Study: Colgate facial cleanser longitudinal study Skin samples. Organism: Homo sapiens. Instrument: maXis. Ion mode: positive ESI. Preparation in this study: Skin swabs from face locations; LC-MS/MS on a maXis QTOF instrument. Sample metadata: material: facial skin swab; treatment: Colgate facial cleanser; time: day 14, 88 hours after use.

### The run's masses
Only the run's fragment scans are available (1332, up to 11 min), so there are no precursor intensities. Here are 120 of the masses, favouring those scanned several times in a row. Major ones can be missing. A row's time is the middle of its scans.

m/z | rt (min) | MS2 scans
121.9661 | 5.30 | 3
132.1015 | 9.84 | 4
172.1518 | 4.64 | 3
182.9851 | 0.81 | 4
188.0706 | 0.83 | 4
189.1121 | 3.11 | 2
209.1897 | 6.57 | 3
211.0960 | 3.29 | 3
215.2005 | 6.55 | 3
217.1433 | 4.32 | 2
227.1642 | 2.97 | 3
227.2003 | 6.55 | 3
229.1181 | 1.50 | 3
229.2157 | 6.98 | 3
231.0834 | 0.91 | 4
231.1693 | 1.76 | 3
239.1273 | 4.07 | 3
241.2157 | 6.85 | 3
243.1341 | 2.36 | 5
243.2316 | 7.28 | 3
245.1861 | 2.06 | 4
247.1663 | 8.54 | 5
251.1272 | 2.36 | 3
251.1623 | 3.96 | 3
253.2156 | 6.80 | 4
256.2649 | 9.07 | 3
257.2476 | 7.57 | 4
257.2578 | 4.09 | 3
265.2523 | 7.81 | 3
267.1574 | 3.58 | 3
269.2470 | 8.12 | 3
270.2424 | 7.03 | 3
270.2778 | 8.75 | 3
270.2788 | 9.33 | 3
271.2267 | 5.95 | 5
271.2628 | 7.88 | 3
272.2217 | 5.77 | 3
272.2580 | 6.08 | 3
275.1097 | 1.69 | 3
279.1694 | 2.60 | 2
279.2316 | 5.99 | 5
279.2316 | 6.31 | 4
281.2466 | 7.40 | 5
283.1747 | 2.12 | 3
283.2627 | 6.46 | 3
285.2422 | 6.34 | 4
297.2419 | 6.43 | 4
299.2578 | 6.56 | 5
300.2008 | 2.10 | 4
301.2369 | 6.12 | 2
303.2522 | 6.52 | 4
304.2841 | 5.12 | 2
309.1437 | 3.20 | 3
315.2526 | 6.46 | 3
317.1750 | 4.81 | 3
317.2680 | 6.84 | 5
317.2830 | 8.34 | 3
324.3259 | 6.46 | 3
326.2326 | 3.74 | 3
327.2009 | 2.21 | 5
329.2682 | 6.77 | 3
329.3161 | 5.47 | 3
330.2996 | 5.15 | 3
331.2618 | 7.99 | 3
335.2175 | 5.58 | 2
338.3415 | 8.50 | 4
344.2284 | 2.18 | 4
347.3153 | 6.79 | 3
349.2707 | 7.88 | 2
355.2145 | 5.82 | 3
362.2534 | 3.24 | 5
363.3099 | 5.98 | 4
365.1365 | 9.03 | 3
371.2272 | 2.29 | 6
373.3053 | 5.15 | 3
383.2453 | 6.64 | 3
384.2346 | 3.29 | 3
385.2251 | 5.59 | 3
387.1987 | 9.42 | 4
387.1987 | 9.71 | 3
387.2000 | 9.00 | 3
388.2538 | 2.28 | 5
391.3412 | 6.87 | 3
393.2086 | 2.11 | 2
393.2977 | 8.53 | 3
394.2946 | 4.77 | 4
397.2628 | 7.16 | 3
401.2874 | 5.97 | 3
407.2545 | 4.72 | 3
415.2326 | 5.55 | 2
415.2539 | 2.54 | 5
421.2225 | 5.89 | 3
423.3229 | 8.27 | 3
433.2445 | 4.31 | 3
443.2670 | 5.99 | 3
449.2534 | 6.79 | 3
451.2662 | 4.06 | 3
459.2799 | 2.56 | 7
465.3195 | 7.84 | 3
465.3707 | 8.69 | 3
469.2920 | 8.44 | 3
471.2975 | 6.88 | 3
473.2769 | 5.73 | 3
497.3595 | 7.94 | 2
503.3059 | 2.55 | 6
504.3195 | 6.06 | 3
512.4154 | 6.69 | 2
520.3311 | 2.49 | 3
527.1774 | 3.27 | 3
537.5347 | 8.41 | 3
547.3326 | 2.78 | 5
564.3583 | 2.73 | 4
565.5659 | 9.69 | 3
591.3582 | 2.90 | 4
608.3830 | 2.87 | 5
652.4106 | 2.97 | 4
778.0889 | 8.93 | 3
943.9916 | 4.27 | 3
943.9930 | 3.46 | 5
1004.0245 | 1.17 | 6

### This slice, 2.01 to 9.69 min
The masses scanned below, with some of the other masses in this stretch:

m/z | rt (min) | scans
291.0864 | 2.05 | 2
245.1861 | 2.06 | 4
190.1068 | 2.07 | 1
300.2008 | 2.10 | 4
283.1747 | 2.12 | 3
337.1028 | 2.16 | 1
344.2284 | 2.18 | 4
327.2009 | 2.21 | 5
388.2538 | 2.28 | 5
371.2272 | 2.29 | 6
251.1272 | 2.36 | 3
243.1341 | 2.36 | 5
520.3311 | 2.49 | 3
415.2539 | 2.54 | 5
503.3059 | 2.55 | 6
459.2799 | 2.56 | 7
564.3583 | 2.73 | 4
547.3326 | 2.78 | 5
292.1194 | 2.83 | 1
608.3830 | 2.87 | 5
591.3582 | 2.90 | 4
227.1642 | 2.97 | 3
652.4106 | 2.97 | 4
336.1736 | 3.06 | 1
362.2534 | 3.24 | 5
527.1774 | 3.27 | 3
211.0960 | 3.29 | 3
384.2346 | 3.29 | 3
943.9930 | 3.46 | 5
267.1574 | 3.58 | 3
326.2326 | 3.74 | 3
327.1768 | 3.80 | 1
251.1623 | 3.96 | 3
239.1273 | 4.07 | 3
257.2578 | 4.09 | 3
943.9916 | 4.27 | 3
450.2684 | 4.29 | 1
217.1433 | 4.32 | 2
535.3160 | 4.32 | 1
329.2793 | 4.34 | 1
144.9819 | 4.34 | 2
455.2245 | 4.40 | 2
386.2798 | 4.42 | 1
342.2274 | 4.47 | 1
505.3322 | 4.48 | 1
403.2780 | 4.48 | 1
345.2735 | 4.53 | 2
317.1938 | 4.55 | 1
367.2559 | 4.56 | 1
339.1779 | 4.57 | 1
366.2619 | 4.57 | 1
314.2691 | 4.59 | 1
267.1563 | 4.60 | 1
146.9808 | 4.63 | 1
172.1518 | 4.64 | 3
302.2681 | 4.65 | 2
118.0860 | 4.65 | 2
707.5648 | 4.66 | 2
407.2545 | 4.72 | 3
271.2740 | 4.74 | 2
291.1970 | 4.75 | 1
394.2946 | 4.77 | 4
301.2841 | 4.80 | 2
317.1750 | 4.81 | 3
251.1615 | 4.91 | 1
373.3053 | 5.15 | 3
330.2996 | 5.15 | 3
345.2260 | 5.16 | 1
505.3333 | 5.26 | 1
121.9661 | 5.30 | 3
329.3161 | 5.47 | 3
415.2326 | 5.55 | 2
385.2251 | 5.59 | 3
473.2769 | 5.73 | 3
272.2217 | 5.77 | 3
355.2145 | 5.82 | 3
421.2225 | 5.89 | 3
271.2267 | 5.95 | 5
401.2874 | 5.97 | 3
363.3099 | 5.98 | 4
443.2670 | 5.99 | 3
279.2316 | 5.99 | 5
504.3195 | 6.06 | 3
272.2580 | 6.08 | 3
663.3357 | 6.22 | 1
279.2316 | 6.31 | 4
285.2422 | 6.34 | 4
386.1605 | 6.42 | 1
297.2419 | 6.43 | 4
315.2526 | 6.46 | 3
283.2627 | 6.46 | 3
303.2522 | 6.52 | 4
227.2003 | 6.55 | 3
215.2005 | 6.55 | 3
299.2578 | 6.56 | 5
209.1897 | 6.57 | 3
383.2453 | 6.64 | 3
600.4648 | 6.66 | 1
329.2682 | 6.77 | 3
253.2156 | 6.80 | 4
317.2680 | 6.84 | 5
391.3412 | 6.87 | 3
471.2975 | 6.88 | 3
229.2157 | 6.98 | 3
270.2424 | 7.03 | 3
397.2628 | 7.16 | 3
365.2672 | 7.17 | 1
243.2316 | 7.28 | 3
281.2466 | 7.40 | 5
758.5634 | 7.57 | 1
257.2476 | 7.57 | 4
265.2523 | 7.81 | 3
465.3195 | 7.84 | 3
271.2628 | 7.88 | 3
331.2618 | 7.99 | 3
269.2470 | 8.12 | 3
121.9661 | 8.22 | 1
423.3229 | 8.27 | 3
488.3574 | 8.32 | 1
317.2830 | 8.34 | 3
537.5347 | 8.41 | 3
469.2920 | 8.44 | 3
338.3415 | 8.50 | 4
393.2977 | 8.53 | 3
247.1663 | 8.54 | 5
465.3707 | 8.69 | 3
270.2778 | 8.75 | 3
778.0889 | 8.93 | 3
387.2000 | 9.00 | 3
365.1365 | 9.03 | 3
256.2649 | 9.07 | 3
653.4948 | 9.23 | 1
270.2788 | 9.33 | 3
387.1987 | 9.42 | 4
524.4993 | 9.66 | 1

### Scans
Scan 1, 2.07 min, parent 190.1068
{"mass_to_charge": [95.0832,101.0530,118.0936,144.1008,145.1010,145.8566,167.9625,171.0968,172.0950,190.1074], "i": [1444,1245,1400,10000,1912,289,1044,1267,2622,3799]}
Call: Ion formula C8H16NO4+; adduct and structure open. This scan alone may not settle the call.

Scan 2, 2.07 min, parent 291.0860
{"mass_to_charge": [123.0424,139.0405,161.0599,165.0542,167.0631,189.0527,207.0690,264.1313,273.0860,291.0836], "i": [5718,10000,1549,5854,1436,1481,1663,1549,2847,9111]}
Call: Ion formula C15H15O6+; adduct and structure open. This scan alone may not settle the call.

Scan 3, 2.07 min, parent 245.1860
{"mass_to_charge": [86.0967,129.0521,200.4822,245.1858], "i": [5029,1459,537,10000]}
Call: Ion C12H25N2O3+, likely [M+H]+ of C12H24N2O3; structure open. (p = 0.91). Class: Carboxylic acids and derivatives. This scan alone may not settle the call.
Fragment ions:
- m/z 86.0967 C5H12N+
- m/z 245.1858 precursor
Candidates for C12H24N2O3 [M+H]+, with the chance of each:
- Leucylleucine, CC(C)CC(N)C(=O)NC(CC(C)C)C(=O)O, p=31%
- H-Leu-Ile-OH, CCC(C)C(NC(=O)C(N)CC(C)C)C(=O)O, p=4%
- not listed, p=65%

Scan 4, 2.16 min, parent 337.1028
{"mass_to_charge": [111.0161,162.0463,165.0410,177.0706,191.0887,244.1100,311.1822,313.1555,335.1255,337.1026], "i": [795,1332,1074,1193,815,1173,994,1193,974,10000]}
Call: Tentative composition C18H18NaO5+. Another ion of the same compound would help confirm this.

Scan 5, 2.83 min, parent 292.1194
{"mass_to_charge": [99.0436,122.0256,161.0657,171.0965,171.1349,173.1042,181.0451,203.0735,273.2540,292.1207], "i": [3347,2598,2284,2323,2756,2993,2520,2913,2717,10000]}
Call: Tentative composition C12H22NO5S+. This scan alone may not settle the call.

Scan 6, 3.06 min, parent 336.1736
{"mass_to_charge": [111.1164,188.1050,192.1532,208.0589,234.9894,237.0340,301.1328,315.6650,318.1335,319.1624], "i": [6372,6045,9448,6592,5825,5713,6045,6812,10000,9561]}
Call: By mass alone: 111.1164 C8H15+.

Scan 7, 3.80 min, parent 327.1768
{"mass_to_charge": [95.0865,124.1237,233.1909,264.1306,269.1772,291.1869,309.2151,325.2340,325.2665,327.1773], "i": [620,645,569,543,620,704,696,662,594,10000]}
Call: By mass alone: 95.0865 C7H11+.

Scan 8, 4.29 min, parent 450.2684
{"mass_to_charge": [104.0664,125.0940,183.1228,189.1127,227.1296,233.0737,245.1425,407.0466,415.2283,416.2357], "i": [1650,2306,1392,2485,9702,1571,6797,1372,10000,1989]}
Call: Tentative composition C21H40NO9+.

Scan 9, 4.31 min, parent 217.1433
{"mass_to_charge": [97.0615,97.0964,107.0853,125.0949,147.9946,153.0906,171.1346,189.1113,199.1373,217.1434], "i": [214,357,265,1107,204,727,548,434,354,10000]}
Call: Ion C11H21O4+, likely [M+H]+ of C11H20O4; structure open. This scan alone may not settle the call. (p = 0.91).
Fragment ions:
- m/z 107.0853 C8H11+
- m/z 125.0949 C8H13O+ (C3H8O3 lost)
- m/z 153.0906 C9H13O2+
- m/z 189.1113 C9H17O4+ (C2H4 lost)
- m/z 217.1434 precursor
Candidates for C11H20O4 [M+H]+, with the chance of each:
- azelaic acid monoethyl ester, CCOC(=O)CCCCCCCC(=O)O, p=32%
- not listed, p=68%

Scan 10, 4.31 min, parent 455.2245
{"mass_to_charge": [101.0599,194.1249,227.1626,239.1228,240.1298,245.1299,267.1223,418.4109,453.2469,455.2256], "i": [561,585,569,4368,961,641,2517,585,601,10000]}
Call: Tentative composition C21H36NaO9+. Another ion of the same compound would help confirm this.

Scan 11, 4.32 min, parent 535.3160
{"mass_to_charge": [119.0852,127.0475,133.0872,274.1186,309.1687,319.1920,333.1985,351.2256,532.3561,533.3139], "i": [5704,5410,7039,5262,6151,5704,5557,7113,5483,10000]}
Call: By mass alone: 119.0852 C9H11+.

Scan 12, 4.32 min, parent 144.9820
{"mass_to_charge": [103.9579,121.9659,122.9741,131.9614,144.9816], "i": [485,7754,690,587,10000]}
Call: Likely iron adduct ion: FeC3H7NO2+. (p = 0.95)

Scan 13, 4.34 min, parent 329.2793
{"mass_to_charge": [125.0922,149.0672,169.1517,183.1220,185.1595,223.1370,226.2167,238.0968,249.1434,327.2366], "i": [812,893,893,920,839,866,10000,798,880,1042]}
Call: Tentative composition C18H37N2O3+. (p = 0.66).
Fragment ions:
- m/z 226.2167 C14H28NO+

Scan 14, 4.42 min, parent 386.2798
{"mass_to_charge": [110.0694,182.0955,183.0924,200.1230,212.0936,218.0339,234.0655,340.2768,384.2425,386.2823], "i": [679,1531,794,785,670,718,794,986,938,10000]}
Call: Tentative composition C23H36N3O2+. This scan alone may not settle the call.

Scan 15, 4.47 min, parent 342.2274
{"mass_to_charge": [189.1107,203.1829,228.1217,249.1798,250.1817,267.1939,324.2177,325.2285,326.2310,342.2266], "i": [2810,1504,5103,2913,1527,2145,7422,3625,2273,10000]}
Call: Tentative composition C18H32NO5+. (p = 0.84).
Fragment ions:
- m/z 189.1107 C9H17O4+
- m/z 228.1217 C11H18NO4+
- m/z 250.1817 C15H24NO2+ (C3H8O3 lost)
- m/z 267.1939 C16H27O3+ (C2H5NO2 lost)
- m/z 324.2177 C18H30NO4+ (H2O lost)
- m/z 342.2266 precursor

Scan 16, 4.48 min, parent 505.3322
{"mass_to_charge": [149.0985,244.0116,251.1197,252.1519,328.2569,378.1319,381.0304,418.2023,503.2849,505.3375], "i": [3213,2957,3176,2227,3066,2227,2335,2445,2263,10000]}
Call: Tentative composition C24H50NaO9+. Another ion of the same compound would help confirm this. Some main peaks are unassigned, so the spectrum may be mixed.

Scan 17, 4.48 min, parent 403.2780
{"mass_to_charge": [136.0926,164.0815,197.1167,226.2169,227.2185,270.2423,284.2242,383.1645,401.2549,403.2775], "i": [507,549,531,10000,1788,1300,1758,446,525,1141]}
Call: Ion C20H39N2O6+, likely [M+H]+ of C20H38N2O6; structure open. (p = 0.82).
Fragment ions:
- m/z 197.1167 C11H17O3+
- m/z 226.2169 C14H28NO+
- m/z 270.2423 C16H32NO2+
- m/z 403.2775 precursor
Candidates for C20H38N2O6 [M+H]+, with the chance of each:
- CCCCCCCCCCCC(=O)N(CCO)CCN(CC(=O)O)CC(=O)O, p=28%
- CCCCCCCCCCCC(=O)NCCN(CCOCC(=O)O)CC(=O)O, p=8%
- not listed, p=64%

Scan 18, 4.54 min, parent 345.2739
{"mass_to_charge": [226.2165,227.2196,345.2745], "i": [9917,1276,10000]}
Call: [M+H]+ of C18H36N2O4; probably CCCCCCCCCCCC(=O)NCCN(CCO)CC(=O)O or a near isomer. (p = 0.70). Class: Carboxylic acids and derivatives.
Fragment ions:
- m/z 226.2165 C14H28NO+
- m/z 345.2745 precursor

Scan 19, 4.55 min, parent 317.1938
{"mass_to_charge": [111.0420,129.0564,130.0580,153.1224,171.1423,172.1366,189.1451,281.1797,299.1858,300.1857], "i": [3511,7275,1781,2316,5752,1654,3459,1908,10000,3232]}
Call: Tentative composition C16H29O6+. This scan alone may not settle the call. Some main peaks are unassigned, so the spectrum may be mixed.

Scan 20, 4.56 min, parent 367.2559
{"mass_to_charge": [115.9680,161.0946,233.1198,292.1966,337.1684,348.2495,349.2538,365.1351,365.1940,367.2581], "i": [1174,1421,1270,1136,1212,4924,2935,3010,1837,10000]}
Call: Appears at about the same time as scan 18, and together they fit one molecule, C18H36N2O4, as [M+H]+ there and [M+Na]+ here. The ion is then C18H36N2NaO4+.

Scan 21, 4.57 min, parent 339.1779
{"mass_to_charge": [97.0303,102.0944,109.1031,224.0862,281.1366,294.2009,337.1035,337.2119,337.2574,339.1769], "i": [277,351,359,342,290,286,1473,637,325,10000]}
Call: Tentative composition C16H28NaO6+. Another ion of the same compound would help confirm this.

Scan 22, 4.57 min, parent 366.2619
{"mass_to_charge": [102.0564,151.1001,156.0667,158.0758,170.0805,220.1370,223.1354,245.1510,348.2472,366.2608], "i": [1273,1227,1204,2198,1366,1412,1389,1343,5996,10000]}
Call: Tentative composition C21H36NO4+. This scan alone may not settle the call.

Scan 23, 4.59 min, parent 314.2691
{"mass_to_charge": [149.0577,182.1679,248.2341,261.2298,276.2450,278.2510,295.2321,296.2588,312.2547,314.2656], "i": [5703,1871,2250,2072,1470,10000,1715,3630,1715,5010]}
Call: Ion C18H36NO3+, likely [M+H]+ of C18H35NO3; structure open.

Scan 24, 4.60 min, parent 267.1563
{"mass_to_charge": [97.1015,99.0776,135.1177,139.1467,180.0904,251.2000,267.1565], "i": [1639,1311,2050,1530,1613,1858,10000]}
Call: Tentative composition C13H24NaO4+. This scan alone may not settle the call. (p = 0.78).
Fragment ions:
- m/z 97.1015 C7H13+
- m/z 135.1177 C10H15+
- m/z 139.1467 C10H19+
- m/z 267.1565 precursor

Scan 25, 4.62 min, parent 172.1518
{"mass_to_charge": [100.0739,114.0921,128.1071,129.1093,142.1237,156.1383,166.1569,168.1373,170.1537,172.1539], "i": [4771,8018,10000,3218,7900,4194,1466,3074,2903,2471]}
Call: No annotation.

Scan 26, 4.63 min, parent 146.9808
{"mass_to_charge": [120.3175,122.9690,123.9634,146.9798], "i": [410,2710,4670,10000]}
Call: Reads as inorganic or metal-containing ion. (p = 0.80)

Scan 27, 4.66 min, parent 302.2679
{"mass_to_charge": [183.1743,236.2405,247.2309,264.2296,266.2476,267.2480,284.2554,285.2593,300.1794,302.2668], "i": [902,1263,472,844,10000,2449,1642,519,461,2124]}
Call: Tentative composition C17H36NO3+. This scan alone may not settle the call. (p = 0.84).
Fragment ions:
- m/z 183.1743 C12H23O+
- m/z 266.2476 C17H32NO+ (2 H2O lost)
- m/z 302.2668 precursor

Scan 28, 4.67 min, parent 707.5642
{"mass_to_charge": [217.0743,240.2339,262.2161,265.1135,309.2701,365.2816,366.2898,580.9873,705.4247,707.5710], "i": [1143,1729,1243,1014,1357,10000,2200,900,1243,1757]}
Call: Ion formula C38H76N4NaO6+; adduct and structure open. This scan alone may not settle the call. (p = 0.96).
Fragment ions:
- m/z 262.2161 C17H28NO+
- m/z 707.5710 precursor

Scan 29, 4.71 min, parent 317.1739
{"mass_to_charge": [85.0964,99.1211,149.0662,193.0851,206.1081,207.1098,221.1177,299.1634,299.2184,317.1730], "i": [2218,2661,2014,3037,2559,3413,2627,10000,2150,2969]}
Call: Tentative composition C19H25O4+. Some main peaks are unassigned, so the spectrum may be mixed.

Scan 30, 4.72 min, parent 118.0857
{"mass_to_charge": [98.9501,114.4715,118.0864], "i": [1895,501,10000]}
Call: Tentative composition C5H12NO2+. This scan alone may not settle the call.

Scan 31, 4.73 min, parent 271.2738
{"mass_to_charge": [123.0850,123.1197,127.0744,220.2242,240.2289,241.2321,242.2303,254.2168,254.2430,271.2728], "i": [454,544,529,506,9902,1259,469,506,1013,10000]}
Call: Tentative composition C16H35N2O+. This scan alone may not settle the call. Some main peaks are unassigned, so the spectrum may be mixed.

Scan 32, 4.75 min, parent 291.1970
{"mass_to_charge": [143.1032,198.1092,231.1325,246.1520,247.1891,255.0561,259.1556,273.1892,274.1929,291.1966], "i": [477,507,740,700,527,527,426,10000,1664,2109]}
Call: Ion formula C18H27O3+; adduct and structure open. This scan alone may not settle the call.

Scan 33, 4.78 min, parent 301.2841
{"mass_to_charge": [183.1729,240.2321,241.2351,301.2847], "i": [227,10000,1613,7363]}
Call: [M+H]+ of C17H36N2O2; probably lauramidopropyl dimethylamine oxide, CCCCCCCCCCCC(=O)NCCC[N+](C)(C)[O-] or a near isomer. (p = 0.76). Class: Fatty Acyls.
Fragment ions:
- m/z 240.2321 C15H30NO+ (C2H7NO lost)
- m/z 301.2847 precursor

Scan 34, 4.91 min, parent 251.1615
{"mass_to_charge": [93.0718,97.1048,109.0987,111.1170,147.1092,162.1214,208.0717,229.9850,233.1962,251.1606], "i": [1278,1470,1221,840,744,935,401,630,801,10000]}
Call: Tentative composition C13H24NaO3+. Another ion of the same compound would help confirm this.

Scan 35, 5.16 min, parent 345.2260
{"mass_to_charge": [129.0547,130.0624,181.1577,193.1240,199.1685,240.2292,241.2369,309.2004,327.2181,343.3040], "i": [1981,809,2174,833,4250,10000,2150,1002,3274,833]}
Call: Tentative composition C18H33O6+. This scan alone may not settle the call.

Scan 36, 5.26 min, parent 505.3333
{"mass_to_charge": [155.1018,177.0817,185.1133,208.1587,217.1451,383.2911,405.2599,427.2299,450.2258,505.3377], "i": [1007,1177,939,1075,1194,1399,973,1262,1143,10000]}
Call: Ion formula C24H50NaO9+; adduct and structure open. Another ion of the same compound would help confirm this.

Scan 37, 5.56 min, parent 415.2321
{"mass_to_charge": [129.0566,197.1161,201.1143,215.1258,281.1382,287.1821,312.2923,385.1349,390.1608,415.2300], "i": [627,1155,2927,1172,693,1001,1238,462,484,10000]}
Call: Unassigned.

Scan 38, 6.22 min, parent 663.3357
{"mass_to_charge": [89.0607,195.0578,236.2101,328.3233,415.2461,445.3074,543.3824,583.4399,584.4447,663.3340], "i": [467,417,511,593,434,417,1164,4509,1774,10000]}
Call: By mass alone: 89.0607 C4H9O2+.

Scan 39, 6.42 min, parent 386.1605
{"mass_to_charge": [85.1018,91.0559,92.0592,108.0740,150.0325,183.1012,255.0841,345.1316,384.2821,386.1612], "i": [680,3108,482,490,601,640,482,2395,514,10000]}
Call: Tentative composition C22H20N5O2+.

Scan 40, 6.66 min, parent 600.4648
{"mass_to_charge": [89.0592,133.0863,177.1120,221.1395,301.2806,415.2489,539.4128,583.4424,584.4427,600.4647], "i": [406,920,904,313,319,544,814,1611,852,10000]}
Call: [M+NH4]+ of C30H62O10; probably Polidocanol, CCCCCCCCCCCCOCCOCCOCCOCCOCCOCCOCCOCCOCCO or a near isomer. (p = 0.77).
Fragment ions:
- m/z 89.0592 C4H9O2+
- m/z 133.0863 C6H13O3+
- m/z 177.1120 C8H17O4+
- m/z 221.1395 C10H21O5+
- m/z 539.4128 C28H59O9+ (C2H7NO lost)
- m/z 583.4424 C30H63O10+ (NH3 lost)
- m/z 600.4647 precursor

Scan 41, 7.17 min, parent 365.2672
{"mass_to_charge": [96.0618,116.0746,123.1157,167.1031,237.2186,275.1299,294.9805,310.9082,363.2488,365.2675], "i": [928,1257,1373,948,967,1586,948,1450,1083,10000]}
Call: Tentative composition C20H38NaO4+. This scan alone may not settle the call.

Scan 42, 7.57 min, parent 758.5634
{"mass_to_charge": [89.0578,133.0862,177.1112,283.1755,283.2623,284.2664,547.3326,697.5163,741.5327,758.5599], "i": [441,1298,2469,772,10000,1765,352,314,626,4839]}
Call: Tentatively CCCCCCCCCCCCCCCC(=O)OCCOCCOCCOCCOCCOCCOCCOCCOCCOCCOCCO or a related isomer (C38H76O13, [M+NH4]+). (p = 0.68).
Fragment ions:
- m/z 133.0862 C6H13O3+
- m/z 177.1112 C8H17O4+
- m/z 283.1755 C12H27O7+
- m/z 283.2623 C18H35O2+
- m/z 741.5327 C38H77O13+ (NH3 lost)
- m/z 758.5599 precursor

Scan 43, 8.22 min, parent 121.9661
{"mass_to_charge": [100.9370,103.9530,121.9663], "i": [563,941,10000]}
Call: Reads as inorganic or metal-containing ion. (p = 0.80)

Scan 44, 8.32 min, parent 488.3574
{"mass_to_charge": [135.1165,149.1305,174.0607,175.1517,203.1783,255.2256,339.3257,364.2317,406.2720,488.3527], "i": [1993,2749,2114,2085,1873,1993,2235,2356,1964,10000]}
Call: By mass alone: 135.1165 C10H15+.

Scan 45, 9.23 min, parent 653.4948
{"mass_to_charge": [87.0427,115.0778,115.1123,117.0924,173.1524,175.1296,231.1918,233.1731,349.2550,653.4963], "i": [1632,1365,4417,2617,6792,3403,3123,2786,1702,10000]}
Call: By mass alone: 115.1123 C7H15O+, 87.0427 C4H7O2+.

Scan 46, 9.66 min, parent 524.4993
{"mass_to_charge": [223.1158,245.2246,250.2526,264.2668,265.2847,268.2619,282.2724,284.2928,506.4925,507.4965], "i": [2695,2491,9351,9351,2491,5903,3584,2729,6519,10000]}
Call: Ion C33H66NO3+, likely [M+H]+ of C33H65NO3; structure open. (p = 0.80). Class: Sphingolipids.
Fragment ions:
- m/z 245.2246 C18H29+
- m/z 250.2526 C17H32N+
- m/z 264.2668 C18H34N+
- m/z 268.2619 C17H34NO+
- m/z 284.2928 C18H38NO+
- m/z 506.4925 C33H64NO2+ (H2O lost)

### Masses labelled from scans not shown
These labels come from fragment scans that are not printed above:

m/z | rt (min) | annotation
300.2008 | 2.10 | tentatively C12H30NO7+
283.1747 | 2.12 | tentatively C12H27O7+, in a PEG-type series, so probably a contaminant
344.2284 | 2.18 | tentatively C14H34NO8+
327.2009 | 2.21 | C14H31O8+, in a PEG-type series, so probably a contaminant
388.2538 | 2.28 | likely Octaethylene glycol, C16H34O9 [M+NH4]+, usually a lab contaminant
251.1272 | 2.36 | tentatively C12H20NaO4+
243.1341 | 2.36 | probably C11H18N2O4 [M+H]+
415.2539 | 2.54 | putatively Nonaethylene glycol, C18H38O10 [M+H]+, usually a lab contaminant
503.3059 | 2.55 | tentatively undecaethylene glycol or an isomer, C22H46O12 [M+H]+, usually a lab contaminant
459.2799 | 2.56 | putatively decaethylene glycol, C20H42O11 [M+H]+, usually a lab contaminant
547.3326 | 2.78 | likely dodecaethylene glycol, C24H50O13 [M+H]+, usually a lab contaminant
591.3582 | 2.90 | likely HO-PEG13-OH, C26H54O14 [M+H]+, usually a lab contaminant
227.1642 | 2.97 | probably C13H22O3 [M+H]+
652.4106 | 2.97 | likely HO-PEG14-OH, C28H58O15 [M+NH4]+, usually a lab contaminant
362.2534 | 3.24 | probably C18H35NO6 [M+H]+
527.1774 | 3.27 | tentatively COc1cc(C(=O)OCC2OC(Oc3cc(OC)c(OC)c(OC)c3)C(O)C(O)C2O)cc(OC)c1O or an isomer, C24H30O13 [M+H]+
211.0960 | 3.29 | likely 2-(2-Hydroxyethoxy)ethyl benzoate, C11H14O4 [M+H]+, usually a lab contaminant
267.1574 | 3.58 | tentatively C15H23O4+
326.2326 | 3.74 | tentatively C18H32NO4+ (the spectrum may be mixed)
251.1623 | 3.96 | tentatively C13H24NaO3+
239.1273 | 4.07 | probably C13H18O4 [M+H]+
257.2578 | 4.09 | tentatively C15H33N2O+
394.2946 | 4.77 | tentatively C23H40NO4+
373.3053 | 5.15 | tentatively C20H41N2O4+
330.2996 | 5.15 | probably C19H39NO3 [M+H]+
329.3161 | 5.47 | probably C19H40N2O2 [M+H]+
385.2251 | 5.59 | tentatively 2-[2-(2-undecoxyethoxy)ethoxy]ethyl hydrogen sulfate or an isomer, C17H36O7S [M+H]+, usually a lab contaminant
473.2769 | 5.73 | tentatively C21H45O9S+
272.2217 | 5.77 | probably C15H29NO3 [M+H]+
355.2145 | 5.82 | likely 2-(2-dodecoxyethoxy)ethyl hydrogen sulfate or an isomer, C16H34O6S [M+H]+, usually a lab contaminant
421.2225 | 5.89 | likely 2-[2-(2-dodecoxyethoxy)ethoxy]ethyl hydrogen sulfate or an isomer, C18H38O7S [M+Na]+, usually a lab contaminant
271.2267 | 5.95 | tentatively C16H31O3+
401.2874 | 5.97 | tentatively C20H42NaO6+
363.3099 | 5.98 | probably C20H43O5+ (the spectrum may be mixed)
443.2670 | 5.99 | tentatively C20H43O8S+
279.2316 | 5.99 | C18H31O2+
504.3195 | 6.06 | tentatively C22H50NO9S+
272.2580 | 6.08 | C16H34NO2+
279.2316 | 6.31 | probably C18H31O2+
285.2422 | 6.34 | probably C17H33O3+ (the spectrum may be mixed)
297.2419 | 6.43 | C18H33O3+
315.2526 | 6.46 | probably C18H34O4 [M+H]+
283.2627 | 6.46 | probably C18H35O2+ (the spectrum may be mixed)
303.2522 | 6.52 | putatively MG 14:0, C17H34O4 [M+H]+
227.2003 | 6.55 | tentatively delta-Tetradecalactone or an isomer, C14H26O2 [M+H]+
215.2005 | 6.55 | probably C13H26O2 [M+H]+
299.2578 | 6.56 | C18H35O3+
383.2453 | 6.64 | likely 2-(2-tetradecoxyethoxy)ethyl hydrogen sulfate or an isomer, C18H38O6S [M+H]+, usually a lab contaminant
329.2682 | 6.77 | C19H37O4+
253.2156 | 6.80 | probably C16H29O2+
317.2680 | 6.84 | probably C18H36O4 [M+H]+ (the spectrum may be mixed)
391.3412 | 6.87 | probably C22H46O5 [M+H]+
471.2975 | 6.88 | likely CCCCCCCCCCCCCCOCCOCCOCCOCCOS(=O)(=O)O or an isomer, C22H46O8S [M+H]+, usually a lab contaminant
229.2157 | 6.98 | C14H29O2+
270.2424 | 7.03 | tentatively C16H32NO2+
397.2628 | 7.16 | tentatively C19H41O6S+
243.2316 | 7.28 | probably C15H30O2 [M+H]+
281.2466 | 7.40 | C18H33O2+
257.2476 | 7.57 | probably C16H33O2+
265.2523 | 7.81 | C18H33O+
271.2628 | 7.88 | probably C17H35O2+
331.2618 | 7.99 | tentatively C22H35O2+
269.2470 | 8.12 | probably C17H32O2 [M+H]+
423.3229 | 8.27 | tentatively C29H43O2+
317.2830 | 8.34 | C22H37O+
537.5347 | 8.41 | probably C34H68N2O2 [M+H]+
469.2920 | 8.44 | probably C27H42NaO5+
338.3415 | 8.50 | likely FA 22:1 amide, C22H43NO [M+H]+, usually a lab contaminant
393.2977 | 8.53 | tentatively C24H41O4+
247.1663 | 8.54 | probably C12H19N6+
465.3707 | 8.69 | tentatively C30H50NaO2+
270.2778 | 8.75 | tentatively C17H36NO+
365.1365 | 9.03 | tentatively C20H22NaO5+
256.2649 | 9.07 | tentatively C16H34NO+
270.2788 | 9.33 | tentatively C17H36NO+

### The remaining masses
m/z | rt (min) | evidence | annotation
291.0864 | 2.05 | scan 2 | probably C15H15O6+
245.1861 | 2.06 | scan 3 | probably C12H24N2O3 [M+H]+
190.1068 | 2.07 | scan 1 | probably C8H16NO4+
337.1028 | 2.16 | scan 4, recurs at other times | tentatively C18H18NaO5+ (perhaps background, or a peak's tail)
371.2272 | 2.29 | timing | probably [M+H]+ of the molecule that gives 388.2538 (likely Octaethylene glycol), usually a lab contaminant
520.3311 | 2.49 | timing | probably [M+NH4]+ of the molecule that gives 503.3059 (tentatively undecaethylene glycol or an isomer), usually a lab contaminant
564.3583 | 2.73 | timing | probably [M+NH4]+ of the molecule that gives 547.3326 (likely dodecaethylene glycol), usually a lab contaminant
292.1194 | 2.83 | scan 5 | tentatively C12H22NO5S+
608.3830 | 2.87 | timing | probably [M+NH4]+ of the molecule that gives 591.3582 (likely HO-PEG13-OH), usually a lab contaminant
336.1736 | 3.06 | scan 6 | unknown
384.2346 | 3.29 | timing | probably [M+Na]+ of the molecule that gives 362.2534 (C18H35NO6)
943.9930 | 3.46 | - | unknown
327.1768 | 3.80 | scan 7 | unknown
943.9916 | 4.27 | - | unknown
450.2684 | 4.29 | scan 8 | tentatively C21H40NO9+
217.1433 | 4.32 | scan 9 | probably C11H20O4 [M+H]+
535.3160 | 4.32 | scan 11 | unknown
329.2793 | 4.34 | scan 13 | tentatively C18H37N2O3+
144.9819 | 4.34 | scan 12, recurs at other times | probably an iron adduct ion (perhaps background, or a peak's tail)
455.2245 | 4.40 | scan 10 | tentatively C21H36NaO9+
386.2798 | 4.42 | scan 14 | tentatively C23H36N3O2+
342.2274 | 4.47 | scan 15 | tentatively C18H32NO5+
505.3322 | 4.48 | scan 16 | tentatively C24H50NaO9+ (the spectrum may be mixed)
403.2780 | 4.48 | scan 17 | probably C20H38N2O6 [M+H]+
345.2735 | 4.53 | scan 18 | likely CCCCCCCCCCCC(=O)NCCN(CCO)CC(=O)O or an isomer, C18H36N2O4 [M+H]+, usually a lab contaminant
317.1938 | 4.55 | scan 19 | tentatively C16H29O6+ (the spectrum may be mixed)
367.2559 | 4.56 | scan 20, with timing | probably [M+Na]+ of the molecule that gives 345.2735 (likely CCCCCCCCCCCC(=O)NCCN(CCO)CC(=O)O or an isomer), usually a lab contaminant
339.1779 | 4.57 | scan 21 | tentatively C16H28NaO6+
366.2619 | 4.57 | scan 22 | tentatively C21H36NO4+
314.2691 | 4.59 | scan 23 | probably C18H35NO3 [M+H]+
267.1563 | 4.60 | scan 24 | tentatively C13H24NaO4+
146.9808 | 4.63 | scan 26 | probably an inorganic or metal-containing ion
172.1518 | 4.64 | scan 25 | unknown
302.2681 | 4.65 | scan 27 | tentatively C17H36NO3+
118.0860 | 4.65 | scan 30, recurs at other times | tentatively C5H12NO2+ (perhaps background, or a peak's tail)
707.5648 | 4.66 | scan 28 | probably C38H76N4NaO6+
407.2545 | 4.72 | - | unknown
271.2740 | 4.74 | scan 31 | tentatively C16H35N2O+ (the spectrum may be mixed)
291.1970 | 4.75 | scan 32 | probably C18H27O3+
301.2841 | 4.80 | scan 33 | likely lauramidopropyl dimethylamine oxide or an isomer, C17H36N2O2 [M+H]+, usually a lab contaminant
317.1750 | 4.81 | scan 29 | tentatively C19H25O4+ (the spectrum may be mixed)
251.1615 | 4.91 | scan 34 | tentatively C13H24NaO3+
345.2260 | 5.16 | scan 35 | tentatively C18H33O6+
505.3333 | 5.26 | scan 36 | probably C24H50NaO9+
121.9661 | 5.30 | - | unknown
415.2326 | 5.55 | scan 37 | unknown
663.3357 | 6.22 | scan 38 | unknown
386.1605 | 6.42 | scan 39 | tentatively C22H20N5O2+
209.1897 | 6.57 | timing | probably [M+H-H2O]+ of the molecule that gives 227.2003 (tentatively delta-Tetradecalactone or an isomer)
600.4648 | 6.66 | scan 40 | likely Polidocanol or an isomer, C30H62O10 [M+NH4]+, usually a lab contaminant
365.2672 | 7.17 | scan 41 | tentatively C20H38NaO4+
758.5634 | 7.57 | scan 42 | tentatively CCCCCCCCCCCCCCCC(=O)OCCOCCOCCOCCOCCOCCOCCOCCOCCOCCOCCO or an isomer, C38H76O13 [M+NH4]+, usually a lab contaminant
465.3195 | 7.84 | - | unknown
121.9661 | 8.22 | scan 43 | probably an inorganic or metal-containing ion
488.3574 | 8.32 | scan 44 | unknown
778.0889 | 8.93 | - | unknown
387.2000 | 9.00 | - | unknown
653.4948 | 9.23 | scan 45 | unknown
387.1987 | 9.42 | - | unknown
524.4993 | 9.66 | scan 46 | probably C33H65NO3 [M+H]+

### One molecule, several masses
- At 2.28 min, 2 masses probably come from one molecule, likely Octaethylene glycol (C16H34O9), usually a lab contaminant: 388.2538 [M+NH4]+ and 371.2272 [M+H]+.
- At 2.55 min, 2 masses probably come from one molecule, tentatively undecaethylene glycol or an isomer (C22H46O12), usually a lab contaminant: 503.3059 [M+H]+ and 520.3311 [M+NH4]+.
- At 2.78 min, 2 masses probably come from one molecule, likely dodecaethylene glycol (C24H50O13), usually a lab contaminant: 547.3326 [M+H]+ and 564.3583 [M+NH4]+.
- At 2.90 min, 2 masses probably come from one molecule, likely HO-PEG13-OH (C26H54O14), usually a lab contaminant: 591.3582 [M+H]+ and 608.3830 [M+NH4]+.
- At 3.24 min, 2 masses probably come from one molecule, C18H35NO6: 362.2534 [M+H]+ and 384.2346 [M+Na]+.
- At 4.53 min, 2 masses probably come from one molecule, likely CCCCCCCCCCCC(=O)NCCN(CCO)CC(=O)O or an isomer (C18H36N2O4), usually a lab contaminant: 345.2735 [M+H]+ and 367.2559 [M+Na]+.
- At 6.55 min, 2 masses probably come from one molecule, tentatively delta-Tetradecalactone or an isomer (C14H26O2): 227.2003 [M+H]+ and 209.1897 [M+H-H2O]+.